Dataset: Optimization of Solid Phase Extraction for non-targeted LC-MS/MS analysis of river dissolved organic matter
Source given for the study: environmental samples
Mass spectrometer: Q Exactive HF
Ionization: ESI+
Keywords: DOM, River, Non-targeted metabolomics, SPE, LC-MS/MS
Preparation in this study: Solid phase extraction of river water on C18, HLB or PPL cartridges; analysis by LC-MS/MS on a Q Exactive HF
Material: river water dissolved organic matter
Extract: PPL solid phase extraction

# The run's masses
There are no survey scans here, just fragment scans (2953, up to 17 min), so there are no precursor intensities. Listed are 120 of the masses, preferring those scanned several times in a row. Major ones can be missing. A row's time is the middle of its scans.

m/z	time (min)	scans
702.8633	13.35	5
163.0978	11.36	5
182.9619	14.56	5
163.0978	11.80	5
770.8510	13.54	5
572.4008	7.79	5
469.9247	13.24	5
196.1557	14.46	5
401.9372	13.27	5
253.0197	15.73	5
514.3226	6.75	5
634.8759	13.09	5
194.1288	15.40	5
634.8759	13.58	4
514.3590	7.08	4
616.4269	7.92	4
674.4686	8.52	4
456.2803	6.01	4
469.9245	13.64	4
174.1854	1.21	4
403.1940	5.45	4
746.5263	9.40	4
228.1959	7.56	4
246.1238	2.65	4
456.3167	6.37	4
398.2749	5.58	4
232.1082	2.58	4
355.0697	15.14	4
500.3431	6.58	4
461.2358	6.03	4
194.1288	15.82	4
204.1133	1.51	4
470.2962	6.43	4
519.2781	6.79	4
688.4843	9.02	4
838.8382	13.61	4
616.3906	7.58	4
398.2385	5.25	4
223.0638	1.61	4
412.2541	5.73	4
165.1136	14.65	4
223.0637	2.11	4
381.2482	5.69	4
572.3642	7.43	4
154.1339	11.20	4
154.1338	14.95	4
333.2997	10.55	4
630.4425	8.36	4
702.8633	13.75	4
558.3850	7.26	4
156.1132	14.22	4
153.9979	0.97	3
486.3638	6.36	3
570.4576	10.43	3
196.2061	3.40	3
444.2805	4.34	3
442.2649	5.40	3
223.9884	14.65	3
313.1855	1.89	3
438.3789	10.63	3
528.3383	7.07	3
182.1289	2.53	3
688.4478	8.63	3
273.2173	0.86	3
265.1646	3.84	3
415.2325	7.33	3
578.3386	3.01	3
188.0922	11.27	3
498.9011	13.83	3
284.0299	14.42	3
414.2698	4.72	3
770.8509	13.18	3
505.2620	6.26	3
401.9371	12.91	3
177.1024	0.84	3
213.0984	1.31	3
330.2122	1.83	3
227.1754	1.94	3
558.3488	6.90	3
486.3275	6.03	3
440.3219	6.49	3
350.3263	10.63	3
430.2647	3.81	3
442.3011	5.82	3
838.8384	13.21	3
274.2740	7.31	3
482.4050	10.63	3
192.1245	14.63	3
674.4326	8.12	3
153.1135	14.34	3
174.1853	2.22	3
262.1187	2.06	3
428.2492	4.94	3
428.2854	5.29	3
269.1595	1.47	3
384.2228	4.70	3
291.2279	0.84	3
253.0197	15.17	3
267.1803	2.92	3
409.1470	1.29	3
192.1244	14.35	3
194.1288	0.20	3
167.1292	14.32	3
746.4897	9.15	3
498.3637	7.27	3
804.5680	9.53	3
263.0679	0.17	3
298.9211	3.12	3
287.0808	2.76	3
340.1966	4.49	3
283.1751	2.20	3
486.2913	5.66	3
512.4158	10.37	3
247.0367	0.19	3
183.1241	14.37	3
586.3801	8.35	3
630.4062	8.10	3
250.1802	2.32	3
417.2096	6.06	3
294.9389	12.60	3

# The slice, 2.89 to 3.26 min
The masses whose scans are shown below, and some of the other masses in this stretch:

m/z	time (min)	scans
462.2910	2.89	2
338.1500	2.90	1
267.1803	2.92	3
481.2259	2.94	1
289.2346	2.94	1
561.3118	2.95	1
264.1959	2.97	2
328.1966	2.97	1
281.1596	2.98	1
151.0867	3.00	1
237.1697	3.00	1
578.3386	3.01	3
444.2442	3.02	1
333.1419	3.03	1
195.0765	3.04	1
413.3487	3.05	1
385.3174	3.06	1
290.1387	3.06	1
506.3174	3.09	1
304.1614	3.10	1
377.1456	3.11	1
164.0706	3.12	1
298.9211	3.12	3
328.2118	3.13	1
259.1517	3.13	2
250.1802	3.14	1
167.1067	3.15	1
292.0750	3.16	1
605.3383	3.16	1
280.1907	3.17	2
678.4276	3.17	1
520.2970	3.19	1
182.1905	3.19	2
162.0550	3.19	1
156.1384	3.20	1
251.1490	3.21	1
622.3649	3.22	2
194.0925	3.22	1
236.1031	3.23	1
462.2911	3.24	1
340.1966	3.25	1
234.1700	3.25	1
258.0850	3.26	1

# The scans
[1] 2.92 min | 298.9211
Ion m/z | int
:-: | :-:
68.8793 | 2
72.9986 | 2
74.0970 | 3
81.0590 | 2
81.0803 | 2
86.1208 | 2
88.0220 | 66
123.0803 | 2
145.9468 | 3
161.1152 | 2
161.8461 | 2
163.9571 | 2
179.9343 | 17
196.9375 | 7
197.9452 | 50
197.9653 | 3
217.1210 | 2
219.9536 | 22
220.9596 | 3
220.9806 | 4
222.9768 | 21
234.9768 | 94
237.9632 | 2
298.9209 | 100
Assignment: Likely inorganic or metal-containing ion. Estimated probability 0.80.

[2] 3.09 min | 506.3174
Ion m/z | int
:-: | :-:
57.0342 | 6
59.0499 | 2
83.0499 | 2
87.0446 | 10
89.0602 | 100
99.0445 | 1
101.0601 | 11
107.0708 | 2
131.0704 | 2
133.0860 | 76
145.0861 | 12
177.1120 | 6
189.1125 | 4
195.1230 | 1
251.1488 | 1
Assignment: C21H48NO12+; most likely C21H44O12 as [M+NH4]+. No structure assigned. Estimated probability 0.98.
Peaks:
- 177.1120 C8H17O4+
- 145.0861 C7H13O3+
- 133.0860 C6H13O3+
- 101.0601 C5H9O2+
- 89.0602 C4H9O2+
- 87.0446 C4H7O2+
- 57.0342 C3H5O+
Possible structures for C21H44O12 [M+NH4]+ (probability):
- OCCOCCOCCOCCOCCOCC(O)COCCOCCOCCOCCO (in silico) (0.06)
- OCCOCCOCCOCCOCCOCCOCC(O)COCCOCCOCCO (in silico) (0.06)
- not listed (0.88)

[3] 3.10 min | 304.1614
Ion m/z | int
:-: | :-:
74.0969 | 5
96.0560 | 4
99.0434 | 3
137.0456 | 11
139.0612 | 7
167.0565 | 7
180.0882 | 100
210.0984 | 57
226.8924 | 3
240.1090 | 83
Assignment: Fragments with one fitting formula: 139.0612 C5H7N4O+. Tentative formulas, best first: C11H22N5O5+ 0.42.

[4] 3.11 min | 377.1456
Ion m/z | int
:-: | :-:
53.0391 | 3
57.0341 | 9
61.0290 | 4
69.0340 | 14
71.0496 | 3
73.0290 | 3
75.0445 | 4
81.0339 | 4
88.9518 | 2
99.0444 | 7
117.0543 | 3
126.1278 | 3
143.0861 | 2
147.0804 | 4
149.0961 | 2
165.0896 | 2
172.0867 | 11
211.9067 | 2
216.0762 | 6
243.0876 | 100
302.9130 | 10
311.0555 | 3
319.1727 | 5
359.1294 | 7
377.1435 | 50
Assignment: Riboflavin, C17H20N4O6, [M+H]+, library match (level 2). SMILES c12nc3cc(C)c(C)cc3n(CC(O)C(O)C(O)CO)c-1nc(=O)[nH]c2=O.
Peaks:
- 377.1435 precursor
- 216.0762 C11H10N3O2+ (C6H11NO4 lost)
- 172.0867 C10H10N3+
- 117.0543 C5H9O3+
- 99.0444 C5H7O2+
- 81.0339 C5H5O+
- 75.0445 C3H7O2+
- 73.0290 C3H5O2+
- 71.0496 C4H7O+
- 69.0340 C4H5O+
- 61.0290 C2H5O2+
- 57.0341 C3H5O+
- 53.0391 C4H5+

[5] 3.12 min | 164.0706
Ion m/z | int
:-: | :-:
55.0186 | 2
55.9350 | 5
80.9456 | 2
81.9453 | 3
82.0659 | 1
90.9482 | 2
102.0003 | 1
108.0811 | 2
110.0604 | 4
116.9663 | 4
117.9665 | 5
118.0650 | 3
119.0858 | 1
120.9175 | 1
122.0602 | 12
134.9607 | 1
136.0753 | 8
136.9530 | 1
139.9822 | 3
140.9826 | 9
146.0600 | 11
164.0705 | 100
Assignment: C9H10NO2+; most likely C9H9NO2 as [M+H]+. No structure assigned. This scan alone may not settle the call. Estimated probability 0.90.
Peaks:
- 164.0705 precursor
- 146.0600 C9H8NO+ (H2O lost)
- 136.0753 C8H10NO+ (CO lost)
- 122.0602 C7H8NO+ (C2H2O lost)
- 118.0650 C8H8N+ (CH2O2 lost)
- 110.0604 C6H8NO+ (C3H2O lost)
- 108.0811 C7H10N+ (C2O2 lost)
- 82.0659 C5H8N+ (C4H2O2 lost)
- 55.0186 C3H3O+ (C6H7NO lost)

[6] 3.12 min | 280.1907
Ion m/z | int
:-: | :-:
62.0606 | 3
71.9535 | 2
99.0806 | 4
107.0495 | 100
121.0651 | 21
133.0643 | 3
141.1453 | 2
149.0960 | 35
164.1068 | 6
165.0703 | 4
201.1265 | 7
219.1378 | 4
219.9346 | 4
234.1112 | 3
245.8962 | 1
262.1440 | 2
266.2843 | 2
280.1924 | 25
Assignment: The ion is C16H26NO3+. Estimated probability 1.00.
Peaks:
- 280.1924 precursor
- 219.1378 C14H19O2+ (C2H7NO lost)
- 164.1068 C10H14NO+ (C6H12O2 lost)
- 149.0960 C10H13O+ (C6H13NO2 lost)
- 121.0651 C8H9O+ (C8H17NO2 lost)
- 107.0495 C7H7O+ (C9H19NO2 lost)
- 99.0806 C6H11O+ (C10H15NO2 lost)

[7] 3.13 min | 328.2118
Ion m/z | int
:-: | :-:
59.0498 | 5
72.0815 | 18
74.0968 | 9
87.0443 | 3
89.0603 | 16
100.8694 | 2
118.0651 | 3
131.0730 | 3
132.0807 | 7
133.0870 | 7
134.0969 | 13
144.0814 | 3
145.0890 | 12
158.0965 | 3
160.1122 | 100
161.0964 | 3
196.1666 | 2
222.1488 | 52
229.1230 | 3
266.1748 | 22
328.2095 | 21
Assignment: The ion is C17H30NO5+. Estimated probability 0.99. Likely class: Benzene and substituted derivatives.
Peaks:
- 328.2095 precursor
- 266.1748 C15H24NO3+ (C2H6O2 lost)
- 222.1488 C13H20NO2+ (C4H10O3 lost)
- 160.1122 C11H14N+
- 145.0890 C10H11N+•
- 134.0969 C9H12N+ (C8H18O5 lost)
- 132.0807 C9H10N+
- 74.0968 C4H12N+
- 72.0815 C4H10N+
- 59.0498 C3H7O+

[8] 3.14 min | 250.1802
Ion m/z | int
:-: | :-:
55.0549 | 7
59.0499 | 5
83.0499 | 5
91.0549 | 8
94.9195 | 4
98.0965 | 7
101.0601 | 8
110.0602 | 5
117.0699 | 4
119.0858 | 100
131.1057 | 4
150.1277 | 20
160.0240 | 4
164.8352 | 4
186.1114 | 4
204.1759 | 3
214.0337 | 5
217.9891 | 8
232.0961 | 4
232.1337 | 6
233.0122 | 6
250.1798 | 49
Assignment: C15H24NO2+; most likely C15H23NO2 as [M+H]+. No structure assigned. Estimated probability 0.90.
Peaks:
- 250.1798 precursor
- 150.1277 C10H16N+ (C5H8O2 lost)
- 119.0858 C9H11+ (C6H13NO2 lost)
- 110.0602 C6H8NO+ (C9H16O lost)
- 101.0601 C5H9O2+ (C10H15N lost)
- 98.0965 C6H12N+ (C9H12O2 lost)
- 91.0549 C7H7+ (C8H17NO2 lost)
- 83.0499 C5H7O+ (C10H17NO lost)
- 59.0499 C3H7O+ (C12H17NO lost)
- 55.0549 C4H7+ (C11H17NO2 lost)

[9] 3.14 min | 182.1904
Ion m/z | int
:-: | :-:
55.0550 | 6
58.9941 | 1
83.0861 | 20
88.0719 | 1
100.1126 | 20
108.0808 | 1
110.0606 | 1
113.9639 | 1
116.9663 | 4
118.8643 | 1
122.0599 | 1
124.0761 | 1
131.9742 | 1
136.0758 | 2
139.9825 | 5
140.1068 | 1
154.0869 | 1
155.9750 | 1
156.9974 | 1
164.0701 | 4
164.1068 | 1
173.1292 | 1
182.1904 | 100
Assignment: The ion is C12H24N+. Estimated probability 1.00.
Peaks:
- 182.1904 precursor
- 100.1126 C6H14N+ (C6H10 lost)
- 83.0861 C6H11+ (C6H13N lost)
- 55.0550 C4H7+ (C8H17N lost)

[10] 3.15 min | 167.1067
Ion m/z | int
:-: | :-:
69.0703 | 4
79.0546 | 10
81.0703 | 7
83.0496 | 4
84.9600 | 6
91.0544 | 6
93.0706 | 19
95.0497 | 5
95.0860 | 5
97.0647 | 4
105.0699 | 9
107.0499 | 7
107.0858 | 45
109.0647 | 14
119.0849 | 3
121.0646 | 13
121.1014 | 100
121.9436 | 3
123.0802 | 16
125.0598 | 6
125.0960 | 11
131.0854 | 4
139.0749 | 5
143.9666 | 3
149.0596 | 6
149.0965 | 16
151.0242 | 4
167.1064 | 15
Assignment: The ion is C10H15O2+. Estimated probability 1.00.
Peaks:
- 167.1064 precursor
- 149.0965 C10H13O+ (H2O lost)
- 139.0749 C8H11O2+ (C2H4 lost)
- 125.0960 C8H13O+ (C2H2O lost)
- 125.0598 C7H9O2+ (C3H6 lost)
- 123.0802 C8H11O+ (C2H4O lost)
- 121.1014 C9H13+ (CH2O2 lost)
- 121.0646 C8H9O+ (C2H6O lost)
- 109.0647 C7H9O+ (C3H6O lost)
- 107.0858 C8H11+ (C2H4O2 lost)
- 107.0499 C7H7O+ (C3H8O lost)
- 105.0699 C8H9+ (C2H6O2 lost)
- 95.0860 C7H11+ (C3H4O2 lost)
- 95.0497 C6H7O+ (C4H8O lost)
- 93.0706 C7H9+ (C3H6O2 lost)
- 91.0544 C7H7+ (C3H8O2 lost)
- 81.0703 C6H9+ (C4H6O2 lost)
- 79.0546 C6H7+ (C4H8O2 lost)
- 69.0703 C5H9+ (C5H6O2 lost)

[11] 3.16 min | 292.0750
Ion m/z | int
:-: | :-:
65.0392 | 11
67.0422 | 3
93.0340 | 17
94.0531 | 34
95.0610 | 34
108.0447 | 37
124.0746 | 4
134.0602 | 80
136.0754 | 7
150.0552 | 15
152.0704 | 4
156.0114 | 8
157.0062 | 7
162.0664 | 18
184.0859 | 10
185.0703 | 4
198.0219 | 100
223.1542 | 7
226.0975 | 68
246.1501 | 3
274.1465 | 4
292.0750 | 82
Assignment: [M+H]+ of C13H13N3O3S, probably CC(=O)Nc1ccc(S(=O)(=O)Nc2ccccn2)cc1. Estimated probability 0.82. Likely class: Benzene and substituted derivatives.
Peaks:
- 292.0750 precursor
- 226.0975 C13H12N3O+ (H2O2S lost)
- 198.0219 C8H8NO3S+ (*S(=O)(=O)c1ccc(NC(C)=O)cc1)
- 185.0703 C11H9N2O+ (C2H5NO2S lost)
- 162.0664 C8H8N3O+ (C5H6O2S lost)
- 157.0062 C5H5N2O2S+ (*S(=O)(=O)Nc1ccccn1)
- 156.0114 C6H6NO2S+ (C7H8N2O lost)
- 150.0552 C8H8NO2+ (C5H6N2OS lost)
- 136.0754 C8H10NO+ (*c1ccc(NC(C)=O)cc1)
- 134.0602 C8H8NO+ (*c1ccc(NC(C)=O)cc1)
- 108.0447 C6H6NO+ (C7H8N2O2S lost)
- 95.0610 C5H7N2+ (*Nc1ccccn1)
- 94.0531 C5H6N2+•
- 93.0340 C6H5O+ (C7H9N3O2S lost)
- 65.0392 C5H5+
Possible structures for C13H13N3O3S [M+H]+ (probability):
- CC(=O)Nc1ccc(S(=O)(=O)Nc2ccccn2)cc1 (0.82)
- not listed (0.18)

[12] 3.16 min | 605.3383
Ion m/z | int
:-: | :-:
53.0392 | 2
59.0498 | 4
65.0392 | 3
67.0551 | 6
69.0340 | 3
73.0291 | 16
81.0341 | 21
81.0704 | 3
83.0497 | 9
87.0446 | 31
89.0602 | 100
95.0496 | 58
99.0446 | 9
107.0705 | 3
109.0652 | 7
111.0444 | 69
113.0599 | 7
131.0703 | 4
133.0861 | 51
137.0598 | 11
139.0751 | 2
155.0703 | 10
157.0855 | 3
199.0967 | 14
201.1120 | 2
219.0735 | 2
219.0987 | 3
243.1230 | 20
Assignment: Tentative formulas, best first: C26H53O15+ 0.87. Top candidate: [M+H]+ of C26H52O15. Assuming C26H53O15+: fragment formulas: 243.1230 C12H19O5+, 199.0967 C10H15O4+, 155.0703 C8H11O3+, 137.0598 C8H9O2+, 133.0861 C6H13O3+, 113.0599 C6H9O2+, 111.0444 C6H7O2+, 109.0652 C7H9O+, 99.0446 C5H7O2+, 95.0496 C6H7O+, 89.0602 C4H9O2+, 87.0446 C4H7O2+, 83.0497 C5H7O+, 81.0341 C5H5O+, 73.0291 C3H5O2+, 67.0551 C5H7+.

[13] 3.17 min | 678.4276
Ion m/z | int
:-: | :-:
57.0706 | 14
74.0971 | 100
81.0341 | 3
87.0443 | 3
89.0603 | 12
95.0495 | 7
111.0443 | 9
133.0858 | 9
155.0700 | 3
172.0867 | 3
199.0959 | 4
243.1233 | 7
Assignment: Fragments with one fitting formula: 133.0858 C6H13O3+, 111.0443 C6H7O2+, 95.0495 C6H7O+.

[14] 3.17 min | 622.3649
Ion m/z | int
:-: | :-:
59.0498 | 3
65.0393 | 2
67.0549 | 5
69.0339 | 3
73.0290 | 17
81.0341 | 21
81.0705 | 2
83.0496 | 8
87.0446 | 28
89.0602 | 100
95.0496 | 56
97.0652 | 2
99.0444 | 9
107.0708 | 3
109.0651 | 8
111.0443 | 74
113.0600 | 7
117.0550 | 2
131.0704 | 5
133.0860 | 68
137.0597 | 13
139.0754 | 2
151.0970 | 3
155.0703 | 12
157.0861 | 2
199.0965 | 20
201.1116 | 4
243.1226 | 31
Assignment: Best ion formula, uncertain: C26H56NO15+. The call may need more than this one scan. Estimated probability 0.52.
Peaks:
- 243.1226 C12H19O5+
- 199.0965 C10H15O4+
- 155.0703 C8H11O3+
- 137.0597 C8H9O2+
- 133.0860 C6H13O3+
- 131.0704 C6H11O3+
- 113.0600 C6H9O2+
- 111.0443 C6H7O2+
- 109.0651 C7H9O+
- 99.0444 C5H7O2+
- 95.0496 C6H7O+
- 89.0602 C4H9O2+
- 87.0446 C4H7O2+
- 83.0496 C5H7O+
- 81.0341 C5H5O+
- 73.0290 C3H5O2+
- 67.0549 C5H7+

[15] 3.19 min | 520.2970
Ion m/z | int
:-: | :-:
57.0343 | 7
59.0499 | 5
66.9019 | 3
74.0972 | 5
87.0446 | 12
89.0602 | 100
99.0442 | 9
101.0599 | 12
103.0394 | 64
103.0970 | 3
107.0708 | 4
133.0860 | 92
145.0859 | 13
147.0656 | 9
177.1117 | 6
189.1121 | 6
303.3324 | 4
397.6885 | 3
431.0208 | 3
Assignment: C21H46NO13+; most likely C21H42O13 as [M+NH4]+. No structure assigned. Estimated probability 0.97.
Peaks:
- 189.1121 C9H17O4+
- 177.1117 C8H17O4+
- 147.0656 C6H11O4+
- 145.0859 C7H13O3+
- 133.0860 C6H13O3+
- 103.0394 C4H7O3+
- 101.0599 C5H9O2+
- 99.0442 C5H7O2+
- 89.0602 C4H9O2+
- 87.0446 C4H7O2+
- 59.0499 C3H7O+
- 57.0343 C3H5O+

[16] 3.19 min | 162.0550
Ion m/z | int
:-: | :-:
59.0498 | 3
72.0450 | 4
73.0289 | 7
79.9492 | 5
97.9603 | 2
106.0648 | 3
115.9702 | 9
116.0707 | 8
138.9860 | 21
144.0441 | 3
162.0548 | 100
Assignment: Best ion formula, uncertain: C9H8NO2+.

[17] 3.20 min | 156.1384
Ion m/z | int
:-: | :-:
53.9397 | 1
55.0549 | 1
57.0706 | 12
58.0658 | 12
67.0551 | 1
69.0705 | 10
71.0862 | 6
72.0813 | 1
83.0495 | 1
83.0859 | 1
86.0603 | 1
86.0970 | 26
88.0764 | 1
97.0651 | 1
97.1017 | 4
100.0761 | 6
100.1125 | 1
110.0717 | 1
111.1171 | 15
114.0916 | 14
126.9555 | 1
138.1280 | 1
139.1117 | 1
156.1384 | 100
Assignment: Probably FA 9:1 amide, C9H17NO, as [M+H]+. Estimated probability 0.78.
Peaks:
- 156.1384 precursor
- 139.1117 C9H15O+ (NH3 lost)
- 114.0916 C6H12NO+ (C3H6 lost)
- 111.1171 C8H15+ (CH3NO lost)
- 100.1125 C6H14N+ (C3H4O lost)
- 100.0761 C5H10NO+ (C4H8 lost)
- 97.1017 C7H13+ (C2H5NO lost)
- 97.0651 C6H9O+ (C3H9N lost)
- 86.0970 C5H12N+ (C4H6O lost)
- 86.0603 C4H8NO+ (C5H10 lost)
- 83.0859 C6H11+ (C3H7NO lost)
- 83.0495 C5H7O+ (C4H11N lost)
- 71.0862 C5H11+ (C4H7NO lost)
- 69.0705 C5H9+ (C4H9NO lost)
- 58.0658 C3H8N+ (C6H10O lost)
- 57.0706 C4H9+ (C5H9NO lost)

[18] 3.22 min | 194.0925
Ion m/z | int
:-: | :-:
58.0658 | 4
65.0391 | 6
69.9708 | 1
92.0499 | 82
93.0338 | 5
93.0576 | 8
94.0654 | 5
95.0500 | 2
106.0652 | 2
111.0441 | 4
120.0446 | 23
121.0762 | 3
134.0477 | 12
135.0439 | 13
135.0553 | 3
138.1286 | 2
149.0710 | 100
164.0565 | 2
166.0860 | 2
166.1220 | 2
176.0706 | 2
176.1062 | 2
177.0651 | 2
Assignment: The ion is C9H12N3O2+. Estimated probability 0.98.
Peaks:
- 149.0710 C8H9N2O+ (CH3NO lost)
- 135.0439 C8H7O2+ (CH5N3 lost)
- 134.0477 C7H6N2O+•
- 120.0446 C7H6NO+ (C2H6N2O lost)
- 111.0441 C6H7O2+ (C3H5N3 lost)
- 94.0654 C6H8N+ (C3H4N2O2 lost)
- 93.0338 C6H5O+ (C3H7N3O lost)
- 92.0499 C6H6N+ (C3H6N2O2 lost)
- 65.0391 C5H5+ (C4H7N3O2 lost)

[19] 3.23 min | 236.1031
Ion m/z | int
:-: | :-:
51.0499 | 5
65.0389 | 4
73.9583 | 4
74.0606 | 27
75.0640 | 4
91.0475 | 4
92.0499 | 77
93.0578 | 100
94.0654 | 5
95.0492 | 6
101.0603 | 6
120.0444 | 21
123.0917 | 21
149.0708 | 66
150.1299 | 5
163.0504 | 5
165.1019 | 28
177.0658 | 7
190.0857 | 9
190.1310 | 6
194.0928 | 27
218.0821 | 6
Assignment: C11H14N3O3+; most likely C11H13N3O3 as [M+H]+. No structure assigned. Estimated probability 0.87.
Peaks:
- 194.0928 C9H12N3O2+ (C2H2O lost)
- 177.0658 C9H9N2O2+ (C2H5NO lost)
- 165.1019 C9H13N2O+ (C2HNO2 lost)
- 163.0504 C8H7N2O2+ (C3H7NO lost)
- 149.0708 C8H9N2O+ (C3H5NO2 lost)
- 123.0917 C7H11N2+ (C4H3NO3 lost)
- 120.0444 C7H6NO+ (C4H8N2O2 lost)
- 101.0603 C5H9O2+ (C6H5N3O lost)
- 95.0492 C6H7O+ (C5H7N3O2 lost)
- 94.0654 C6H8N+ (C5H6N2O3 lost)
- 93.0578 C6H7N+•
- 92.0499 C6H6N+ (C5H8N2O3 lost)
- 74.0606 C3H8NO+ (C8H6N2O2 lost)

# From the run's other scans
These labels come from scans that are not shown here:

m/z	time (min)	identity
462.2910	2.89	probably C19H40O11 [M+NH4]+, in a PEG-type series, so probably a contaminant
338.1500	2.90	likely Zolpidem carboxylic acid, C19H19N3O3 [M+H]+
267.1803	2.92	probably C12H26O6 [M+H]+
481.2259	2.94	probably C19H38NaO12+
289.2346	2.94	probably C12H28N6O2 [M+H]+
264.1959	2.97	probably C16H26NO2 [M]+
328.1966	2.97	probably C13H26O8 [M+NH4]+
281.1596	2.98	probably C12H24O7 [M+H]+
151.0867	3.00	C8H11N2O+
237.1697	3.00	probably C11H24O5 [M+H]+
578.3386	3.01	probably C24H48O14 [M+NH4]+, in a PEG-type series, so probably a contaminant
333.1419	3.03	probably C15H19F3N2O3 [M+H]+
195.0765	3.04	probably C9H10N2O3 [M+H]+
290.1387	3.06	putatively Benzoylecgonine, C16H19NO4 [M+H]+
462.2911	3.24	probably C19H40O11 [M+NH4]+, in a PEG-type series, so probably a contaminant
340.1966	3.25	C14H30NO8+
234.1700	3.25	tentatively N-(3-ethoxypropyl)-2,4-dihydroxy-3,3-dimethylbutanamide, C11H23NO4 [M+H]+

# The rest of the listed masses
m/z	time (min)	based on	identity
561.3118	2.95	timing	probably [M+H]+ of the molecule that gives 578.3386 (C24H48O14), in a PEG-type series, so probably a contaminant
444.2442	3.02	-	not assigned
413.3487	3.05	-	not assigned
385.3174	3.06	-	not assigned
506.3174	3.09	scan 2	probably C21H44O12 [M+NH4]+, in a PEG-type series, so probably a contaminant
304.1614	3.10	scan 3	not assigned
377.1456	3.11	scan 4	putatively Riboflavin, C17H20N4O6 [M+H]+
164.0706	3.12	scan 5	probably C9H9NO2 [M+H]+
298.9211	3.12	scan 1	probably an inorganic or metal-containing ion
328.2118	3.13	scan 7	C17H30NO5+
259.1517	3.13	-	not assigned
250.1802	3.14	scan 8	probably C15H23NO2 [M+H]+
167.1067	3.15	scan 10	C10H15O2+
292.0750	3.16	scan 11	likely CC(=O)Nc1ccc(S(=O)(=O)Nc2ccccn2)cc1, C13H13N3O3S [M+H]+
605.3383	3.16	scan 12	not assigned
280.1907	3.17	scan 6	C16H26NO3+
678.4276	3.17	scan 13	not assigned
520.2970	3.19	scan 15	probably C21H42O13 [M+NH4]+
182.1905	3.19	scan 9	C12H24N+
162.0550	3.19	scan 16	tentatively C9H8NO2+
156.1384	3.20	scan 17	likely FA 9:1 amide, C9H17NO [M+H]+
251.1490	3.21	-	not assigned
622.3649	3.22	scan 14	tentatively C26H56NO15+, in a PEG-type series, so probably a contaminant
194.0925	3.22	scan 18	C9H12N3O2+
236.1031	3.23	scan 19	probably C11H13N3O3 [M+H]+
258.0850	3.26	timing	probably [M+Na]+ of the molecule that gives 236.1031 (C11H13N3O3)

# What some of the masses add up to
- At 3.01 min, 2 masses probably come from one molecule, C24H48O14, in a PEG-type series, so probably a contaminant: 578.3386 [M+NH4]+ and 561.3118 [M+H]+.
- At 3.23 min, 2 masses probably come from one molecule, C11H13N3O3: 236.1031 [M+H]+ and 258.0850 [M+Na]+.